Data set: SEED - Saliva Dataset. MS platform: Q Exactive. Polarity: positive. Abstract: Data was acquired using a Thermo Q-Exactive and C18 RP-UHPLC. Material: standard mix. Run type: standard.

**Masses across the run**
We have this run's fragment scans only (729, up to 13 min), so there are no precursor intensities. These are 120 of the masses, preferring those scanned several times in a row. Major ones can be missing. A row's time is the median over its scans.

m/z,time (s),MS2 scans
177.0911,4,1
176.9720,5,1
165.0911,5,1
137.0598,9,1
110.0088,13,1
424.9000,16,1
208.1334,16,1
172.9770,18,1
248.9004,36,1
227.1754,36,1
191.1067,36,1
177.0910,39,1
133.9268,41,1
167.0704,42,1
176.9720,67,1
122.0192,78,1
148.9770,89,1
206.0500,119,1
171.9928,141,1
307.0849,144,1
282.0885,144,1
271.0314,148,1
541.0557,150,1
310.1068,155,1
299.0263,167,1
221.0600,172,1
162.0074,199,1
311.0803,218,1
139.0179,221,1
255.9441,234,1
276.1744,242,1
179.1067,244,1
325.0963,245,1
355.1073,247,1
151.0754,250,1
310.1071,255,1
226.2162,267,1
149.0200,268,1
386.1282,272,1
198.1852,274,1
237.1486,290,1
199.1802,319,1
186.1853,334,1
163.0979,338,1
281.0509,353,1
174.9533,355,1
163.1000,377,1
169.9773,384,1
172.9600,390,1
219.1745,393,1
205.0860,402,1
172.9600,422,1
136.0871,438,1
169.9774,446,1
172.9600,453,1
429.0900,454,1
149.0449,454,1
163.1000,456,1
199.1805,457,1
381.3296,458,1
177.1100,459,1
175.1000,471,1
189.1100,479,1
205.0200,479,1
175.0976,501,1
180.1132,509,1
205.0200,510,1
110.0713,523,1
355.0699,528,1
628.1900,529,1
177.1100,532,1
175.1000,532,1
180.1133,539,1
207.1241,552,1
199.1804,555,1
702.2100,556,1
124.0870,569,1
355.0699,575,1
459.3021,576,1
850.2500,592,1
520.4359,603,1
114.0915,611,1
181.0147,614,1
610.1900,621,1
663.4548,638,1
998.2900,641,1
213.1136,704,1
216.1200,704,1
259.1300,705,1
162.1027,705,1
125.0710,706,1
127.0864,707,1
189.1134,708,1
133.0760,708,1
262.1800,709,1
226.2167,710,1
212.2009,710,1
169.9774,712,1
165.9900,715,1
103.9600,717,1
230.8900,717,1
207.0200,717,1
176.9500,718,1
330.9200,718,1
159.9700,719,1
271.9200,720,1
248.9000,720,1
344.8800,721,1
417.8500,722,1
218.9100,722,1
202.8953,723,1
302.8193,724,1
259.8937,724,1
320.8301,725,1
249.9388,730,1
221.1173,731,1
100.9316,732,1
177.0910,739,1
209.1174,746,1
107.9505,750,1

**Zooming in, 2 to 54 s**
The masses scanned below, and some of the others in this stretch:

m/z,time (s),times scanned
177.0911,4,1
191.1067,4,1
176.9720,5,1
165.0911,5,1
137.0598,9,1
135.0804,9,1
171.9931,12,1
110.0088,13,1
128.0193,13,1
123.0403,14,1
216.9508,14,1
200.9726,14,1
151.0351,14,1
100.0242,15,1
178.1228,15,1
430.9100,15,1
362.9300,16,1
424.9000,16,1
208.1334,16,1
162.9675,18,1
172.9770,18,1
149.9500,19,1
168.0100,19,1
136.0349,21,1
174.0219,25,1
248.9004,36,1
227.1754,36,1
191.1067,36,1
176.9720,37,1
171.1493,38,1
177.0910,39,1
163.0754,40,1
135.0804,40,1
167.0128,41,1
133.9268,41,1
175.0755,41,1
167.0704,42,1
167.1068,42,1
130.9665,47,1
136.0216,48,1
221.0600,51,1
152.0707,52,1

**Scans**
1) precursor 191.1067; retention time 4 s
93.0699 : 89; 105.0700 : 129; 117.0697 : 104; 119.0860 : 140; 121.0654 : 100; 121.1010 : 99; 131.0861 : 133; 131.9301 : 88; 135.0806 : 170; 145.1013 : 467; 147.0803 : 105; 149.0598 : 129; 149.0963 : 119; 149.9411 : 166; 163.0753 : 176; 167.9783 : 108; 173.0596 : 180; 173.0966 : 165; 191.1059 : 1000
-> Composition C12H15O2+; not identified further.
Assigned peaks:
- 191.1059 precursor
- 173.0966 C12H13O+ loss of H2O
- 163.0753 C10H11O2+ loss of C2H4
- 149.0963 C10H13O+ loss of C2H2O
- 149.0598 C9H9O2+ loss of C3H6
- 147.0803 C10H11O+ loss of C2H4O
- 145.1013 C11H13+ loss of CH2O2
- 135.0806 C9H11O+ loss of C3H4O
- 131.0861 C10H11+ loss of C2H4O2
- 121.1010 C9H13+ loss of C3H2O2
- 121.0654 C8H9O+ loss of C4H6O
- 119.0860 C9H11+ loss of C3H4O2
- 117.0697 C9H9+ loss of C3H6O2
- 105.0700 C8H9+ loss of C4H6O2
- 93.0699 C7H9+ loss of C5H6O2
Possible structures for C12H14O2 [M+H]+ (probability):
- CCC=Cc1oc(O)c2c1CCC=C2 31%
- something else 69%

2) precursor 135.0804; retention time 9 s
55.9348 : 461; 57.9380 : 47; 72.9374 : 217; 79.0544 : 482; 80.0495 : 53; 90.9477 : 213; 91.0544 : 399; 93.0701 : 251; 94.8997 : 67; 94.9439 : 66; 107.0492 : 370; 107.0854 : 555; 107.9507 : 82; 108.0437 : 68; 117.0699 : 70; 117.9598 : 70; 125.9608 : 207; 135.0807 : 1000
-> Composition C9H11O+; not identified further.
Assigned peaks:
- 135.0807 precursor
- 117.0699 C9H9+ loss of H2O
- 107.0854 C8H11+ loss of CO
- 107.0492 C7H7O+ loss of C2H4
- 93.0701 C7H9+ loss of C2H2O
- 91.0544 C7H7+ loss of C2H4O
- 79.0544 C6H7+ loss of C3H4O

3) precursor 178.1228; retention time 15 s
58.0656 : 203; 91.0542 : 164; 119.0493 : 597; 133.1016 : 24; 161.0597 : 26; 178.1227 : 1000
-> Composition C11H16NO+; not identified further. Likely class: Benzene and substituted derivatives.
Assigned peaks:
- 178.1227 precursor
- 133.1016 C10H13+ loss of CH3NO
- 119.0493 C8H7O+ loss of C3H9N
- 91.0542 C7H7+ loss of C4H9NO
- 58.0656 C3H8N+
Possible structures for C11H16NO [M]+ (probability):
- (3-formylphenyl)methyl-trimethylazanium, C[N+](C)(C)Cc1cccc(C=O)c1 18%
- (2-formylphenyl)methyl-trimethylazanium, C[N+](C)(C)Cc1ccccc1C=O 18%
- trimethyl(phenacyl)azanium, C[N+](C)(C)CC(=O)c1ccccc1 16%
- (4-formylphenyl)methyl-trimethylazanium, C[N+](C)(C)Cc1ccc(C=O)cc1 4%
- something else 44%

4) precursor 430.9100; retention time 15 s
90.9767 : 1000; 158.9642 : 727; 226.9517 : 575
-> Reads as salt cluster ion.

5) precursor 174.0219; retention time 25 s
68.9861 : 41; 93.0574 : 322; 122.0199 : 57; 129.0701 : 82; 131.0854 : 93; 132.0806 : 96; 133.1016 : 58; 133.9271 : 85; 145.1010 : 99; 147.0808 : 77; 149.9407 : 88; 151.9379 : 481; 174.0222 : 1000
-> No annotation.

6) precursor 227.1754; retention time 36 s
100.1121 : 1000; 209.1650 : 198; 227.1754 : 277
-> Likely formula C12H22N2O2 ([M+H]+, ion C12H23N2O2+).
Assigned peaks:
- 227.1754 precursor
- 209.1650 C12H21N2O+ loss of H2O
- 100.1121 C6H14N+
Possible structures for C12H22N2O2 [M+H]+ (probability):
- 1,8-diazacyclotetradecane-2,7-dione, O=C1CCCCC(=O)NCCCCCCN1 37%
- something else 63%

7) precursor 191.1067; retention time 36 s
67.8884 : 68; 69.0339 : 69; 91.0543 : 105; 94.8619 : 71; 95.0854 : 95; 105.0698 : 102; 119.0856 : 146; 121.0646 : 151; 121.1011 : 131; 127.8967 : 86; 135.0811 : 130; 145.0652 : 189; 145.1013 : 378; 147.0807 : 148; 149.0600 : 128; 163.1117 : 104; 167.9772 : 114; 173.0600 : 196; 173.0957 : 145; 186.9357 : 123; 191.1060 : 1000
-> Composition C12H15O2+; not identified further.
Assigned peaks:
- 191.1060 precursor
- 173.0957 C12H13O+ loss of H2O
- 163.1117 C11H15O+ loss of CO
- 149.0600 C9H9O2+ loss of C3H6
- 147.0807 C10H11O+ loss of C2H4O
- 145.1013 C11H13+ loss of CH2O2
- 145.0652 C10H9O+ loss of C2H6O
- 135.0811 C9H11O+ loss of C3H4O
- 121.1011 C9H13+ loss of C3H2O2
- 121.0646 C8H9O+ loss of C4H6O
- 119.0856 C9H11+ loss of C3H4O2
- 105.0698 C8H9+ loss of C4H6O2
- 95.0854 C7H11+ loss of C5H4O2
- 91.0543 C7H7+
- 69.0339 C4H5O+
Possible structures for C12H14O2 [M+H]+ (probability):
- CCC=Cc1oc(O)c2c1CCC=C2 16%
- 2,7-dimethyl-4a,5,8,8a-tetrahydronaphthalene-1,4-dione, CC1=CCC2C(=O)C=C(C)C(=O)C2C1 5%
- something else 79%

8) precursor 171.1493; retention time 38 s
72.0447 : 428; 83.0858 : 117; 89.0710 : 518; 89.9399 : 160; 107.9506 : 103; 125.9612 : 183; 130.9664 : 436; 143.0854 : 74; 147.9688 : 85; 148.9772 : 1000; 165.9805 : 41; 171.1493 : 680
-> Tentative composition C9H19N2O+. Some main peaks are unassigned, so the spectrum may be mixed.

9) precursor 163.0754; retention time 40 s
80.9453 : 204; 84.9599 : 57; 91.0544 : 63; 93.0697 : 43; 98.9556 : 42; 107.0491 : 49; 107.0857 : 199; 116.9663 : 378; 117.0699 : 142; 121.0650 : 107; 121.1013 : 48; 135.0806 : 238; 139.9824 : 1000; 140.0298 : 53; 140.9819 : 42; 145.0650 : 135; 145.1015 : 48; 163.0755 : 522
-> Tentative composition C10H11O2+. The call may need more than this one scan.

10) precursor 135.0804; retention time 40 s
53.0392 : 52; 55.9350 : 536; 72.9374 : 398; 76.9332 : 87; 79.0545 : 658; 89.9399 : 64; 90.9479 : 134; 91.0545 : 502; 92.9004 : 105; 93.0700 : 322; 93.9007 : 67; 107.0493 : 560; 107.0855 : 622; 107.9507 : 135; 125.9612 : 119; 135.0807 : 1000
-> Composition C9H11O+; not identified further.
Assigned peaks:
- 135.0807 precursor
- 107.0855 C8H11+ loss of CO
- 107.0493 C7H7O+ loss of C2H4
- 93.0700 C7H9+ loss of C2H2O
- 91.0545 C7H7+ loss of C2H4O
- 79.0545 C6H7+ loss of C3H4O
- 53.0392 C4H5+ loss of C5H6O

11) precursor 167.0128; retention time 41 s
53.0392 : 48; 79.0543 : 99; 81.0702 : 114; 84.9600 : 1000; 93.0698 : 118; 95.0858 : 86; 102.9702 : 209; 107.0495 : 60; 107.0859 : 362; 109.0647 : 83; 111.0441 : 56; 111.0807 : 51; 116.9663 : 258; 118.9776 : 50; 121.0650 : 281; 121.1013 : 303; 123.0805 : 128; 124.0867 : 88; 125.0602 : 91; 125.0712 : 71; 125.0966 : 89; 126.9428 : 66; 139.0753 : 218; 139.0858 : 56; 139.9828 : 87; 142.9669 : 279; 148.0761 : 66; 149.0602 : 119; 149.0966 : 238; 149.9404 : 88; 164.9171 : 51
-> Reads as inorganic or metal-containing ion. This scan alone may not settle the call.

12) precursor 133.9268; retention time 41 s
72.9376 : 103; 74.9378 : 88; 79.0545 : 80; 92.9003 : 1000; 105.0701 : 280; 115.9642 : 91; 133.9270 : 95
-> Reads as inorganic or metal-containing ion.

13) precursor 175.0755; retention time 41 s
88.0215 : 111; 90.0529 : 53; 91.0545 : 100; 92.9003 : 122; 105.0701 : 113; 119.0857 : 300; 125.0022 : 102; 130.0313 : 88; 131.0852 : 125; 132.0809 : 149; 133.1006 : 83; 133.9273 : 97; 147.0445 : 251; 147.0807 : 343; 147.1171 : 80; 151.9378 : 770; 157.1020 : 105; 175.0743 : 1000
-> Tentative composition C11H11O2+.

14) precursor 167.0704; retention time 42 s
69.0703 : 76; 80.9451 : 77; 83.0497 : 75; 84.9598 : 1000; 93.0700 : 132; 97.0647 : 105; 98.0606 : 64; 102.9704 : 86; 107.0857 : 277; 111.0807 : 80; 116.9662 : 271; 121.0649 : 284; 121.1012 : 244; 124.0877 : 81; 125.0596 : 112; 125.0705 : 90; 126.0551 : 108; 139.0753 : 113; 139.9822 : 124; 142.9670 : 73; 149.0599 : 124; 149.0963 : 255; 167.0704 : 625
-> Composition C9H11O3+; not identified further.

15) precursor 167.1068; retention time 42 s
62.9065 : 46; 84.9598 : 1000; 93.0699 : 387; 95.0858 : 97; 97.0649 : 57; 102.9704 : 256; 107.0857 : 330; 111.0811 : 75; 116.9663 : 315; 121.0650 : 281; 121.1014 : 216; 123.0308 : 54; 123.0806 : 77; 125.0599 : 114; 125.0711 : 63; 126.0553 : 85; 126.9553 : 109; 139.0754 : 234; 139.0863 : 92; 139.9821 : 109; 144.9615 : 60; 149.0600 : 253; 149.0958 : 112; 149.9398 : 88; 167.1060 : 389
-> Tentative composition C10H15O2+. The call may need more than this one scan.

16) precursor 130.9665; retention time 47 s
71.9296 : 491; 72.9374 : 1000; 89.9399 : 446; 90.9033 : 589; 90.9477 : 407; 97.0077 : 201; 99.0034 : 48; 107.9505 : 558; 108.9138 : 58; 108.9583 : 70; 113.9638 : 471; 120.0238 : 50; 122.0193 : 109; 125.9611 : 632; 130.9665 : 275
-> Probably not a sample metabolite as such: iron adduct ion, FeC2H5NO2+.

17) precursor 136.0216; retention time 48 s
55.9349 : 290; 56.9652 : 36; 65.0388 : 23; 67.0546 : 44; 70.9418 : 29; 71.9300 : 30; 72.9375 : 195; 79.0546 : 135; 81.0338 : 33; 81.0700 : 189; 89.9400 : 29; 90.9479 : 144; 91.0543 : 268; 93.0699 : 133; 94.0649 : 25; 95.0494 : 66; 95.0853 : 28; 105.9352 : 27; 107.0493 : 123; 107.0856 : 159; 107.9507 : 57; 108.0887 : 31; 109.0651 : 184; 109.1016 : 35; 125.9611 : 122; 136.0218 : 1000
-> Tentative composition C7H6NS+. The call may need more than this one scan.

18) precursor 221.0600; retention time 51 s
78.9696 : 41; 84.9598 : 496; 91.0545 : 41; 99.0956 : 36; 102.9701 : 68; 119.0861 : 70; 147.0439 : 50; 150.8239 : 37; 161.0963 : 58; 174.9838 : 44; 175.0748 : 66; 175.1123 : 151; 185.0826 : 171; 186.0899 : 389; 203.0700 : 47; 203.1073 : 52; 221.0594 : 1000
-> Tentative composition C10H10ClN4+. This scan alone may not settle the call.

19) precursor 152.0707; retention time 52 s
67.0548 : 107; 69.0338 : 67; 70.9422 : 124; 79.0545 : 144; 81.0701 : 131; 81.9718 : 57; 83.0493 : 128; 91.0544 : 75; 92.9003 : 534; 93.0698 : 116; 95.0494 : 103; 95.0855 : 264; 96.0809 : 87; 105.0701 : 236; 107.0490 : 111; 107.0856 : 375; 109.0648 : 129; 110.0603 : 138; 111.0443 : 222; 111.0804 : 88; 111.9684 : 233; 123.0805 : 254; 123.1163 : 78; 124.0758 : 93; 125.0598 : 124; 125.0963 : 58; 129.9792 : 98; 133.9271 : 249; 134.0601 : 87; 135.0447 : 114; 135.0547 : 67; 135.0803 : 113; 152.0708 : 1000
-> Composition C8H10NO2+; not identified further.

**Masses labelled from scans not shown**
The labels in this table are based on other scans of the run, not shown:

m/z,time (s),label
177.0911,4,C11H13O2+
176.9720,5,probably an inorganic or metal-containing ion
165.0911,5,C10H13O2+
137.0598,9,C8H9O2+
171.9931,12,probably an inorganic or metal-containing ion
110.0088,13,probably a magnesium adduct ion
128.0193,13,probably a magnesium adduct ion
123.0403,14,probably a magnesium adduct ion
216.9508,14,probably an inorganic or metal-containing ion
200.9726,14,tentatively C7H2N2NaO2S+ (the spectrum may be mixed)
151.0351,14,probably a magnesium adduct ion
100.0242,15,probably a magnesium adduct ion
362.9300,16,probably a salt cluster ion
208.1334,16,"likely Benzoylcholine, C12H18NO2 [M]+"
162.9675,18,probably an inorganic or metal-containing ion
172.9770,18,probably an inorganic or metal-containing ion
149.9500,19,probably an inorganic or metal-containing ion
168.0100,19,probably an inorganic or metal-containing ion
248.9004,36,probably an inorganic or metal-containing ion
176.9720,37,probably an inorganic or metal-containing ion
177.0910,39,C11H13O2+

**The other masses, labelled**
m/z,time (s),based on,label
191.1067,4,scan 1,C12H15O2+
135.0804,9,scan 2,C9H11O+
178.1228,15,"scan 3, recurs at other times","C11H16NO+ (perhaps background, or a peak's tail)"
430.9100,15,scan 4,probably a salt cluster ion
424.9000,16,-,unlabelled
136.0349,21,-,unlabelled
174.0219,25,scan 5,unlabelled
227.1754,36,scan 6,probably C12H22N2O2 [M+H]+
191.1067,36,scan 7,C12H15O2+
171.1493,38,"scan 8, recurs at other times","tentatively C9H19N2O+ (the spectrum may be mixed) (perhaps background, or a peak's tail)"
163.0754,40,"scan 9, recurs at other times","tentatively C10H11O2+ (perhaps background, or a peak's tail)"
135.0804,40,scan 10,C9H11O+
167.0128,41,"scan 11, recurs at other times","probably an inorganic or metal-containing ion (perhaps background, or a peak's tail)"
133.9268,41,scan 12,probably an inorganic or metal-containing ion
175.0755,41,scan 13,tentatively C11H11O2+
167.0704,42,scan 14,probably C9H11O3+
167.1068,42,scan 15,tentatively C10H15O2+
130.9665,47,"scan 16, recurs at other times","probably an iron adduct ion (perhaps background, or a peak's tail)"
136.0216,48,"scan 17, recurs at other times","tentatively C7H6NS+ (perhaps background, or a peak's tail)"
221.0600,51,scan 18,tentatively C10H10ClN4+
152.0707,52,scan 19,probably C8H10NO2+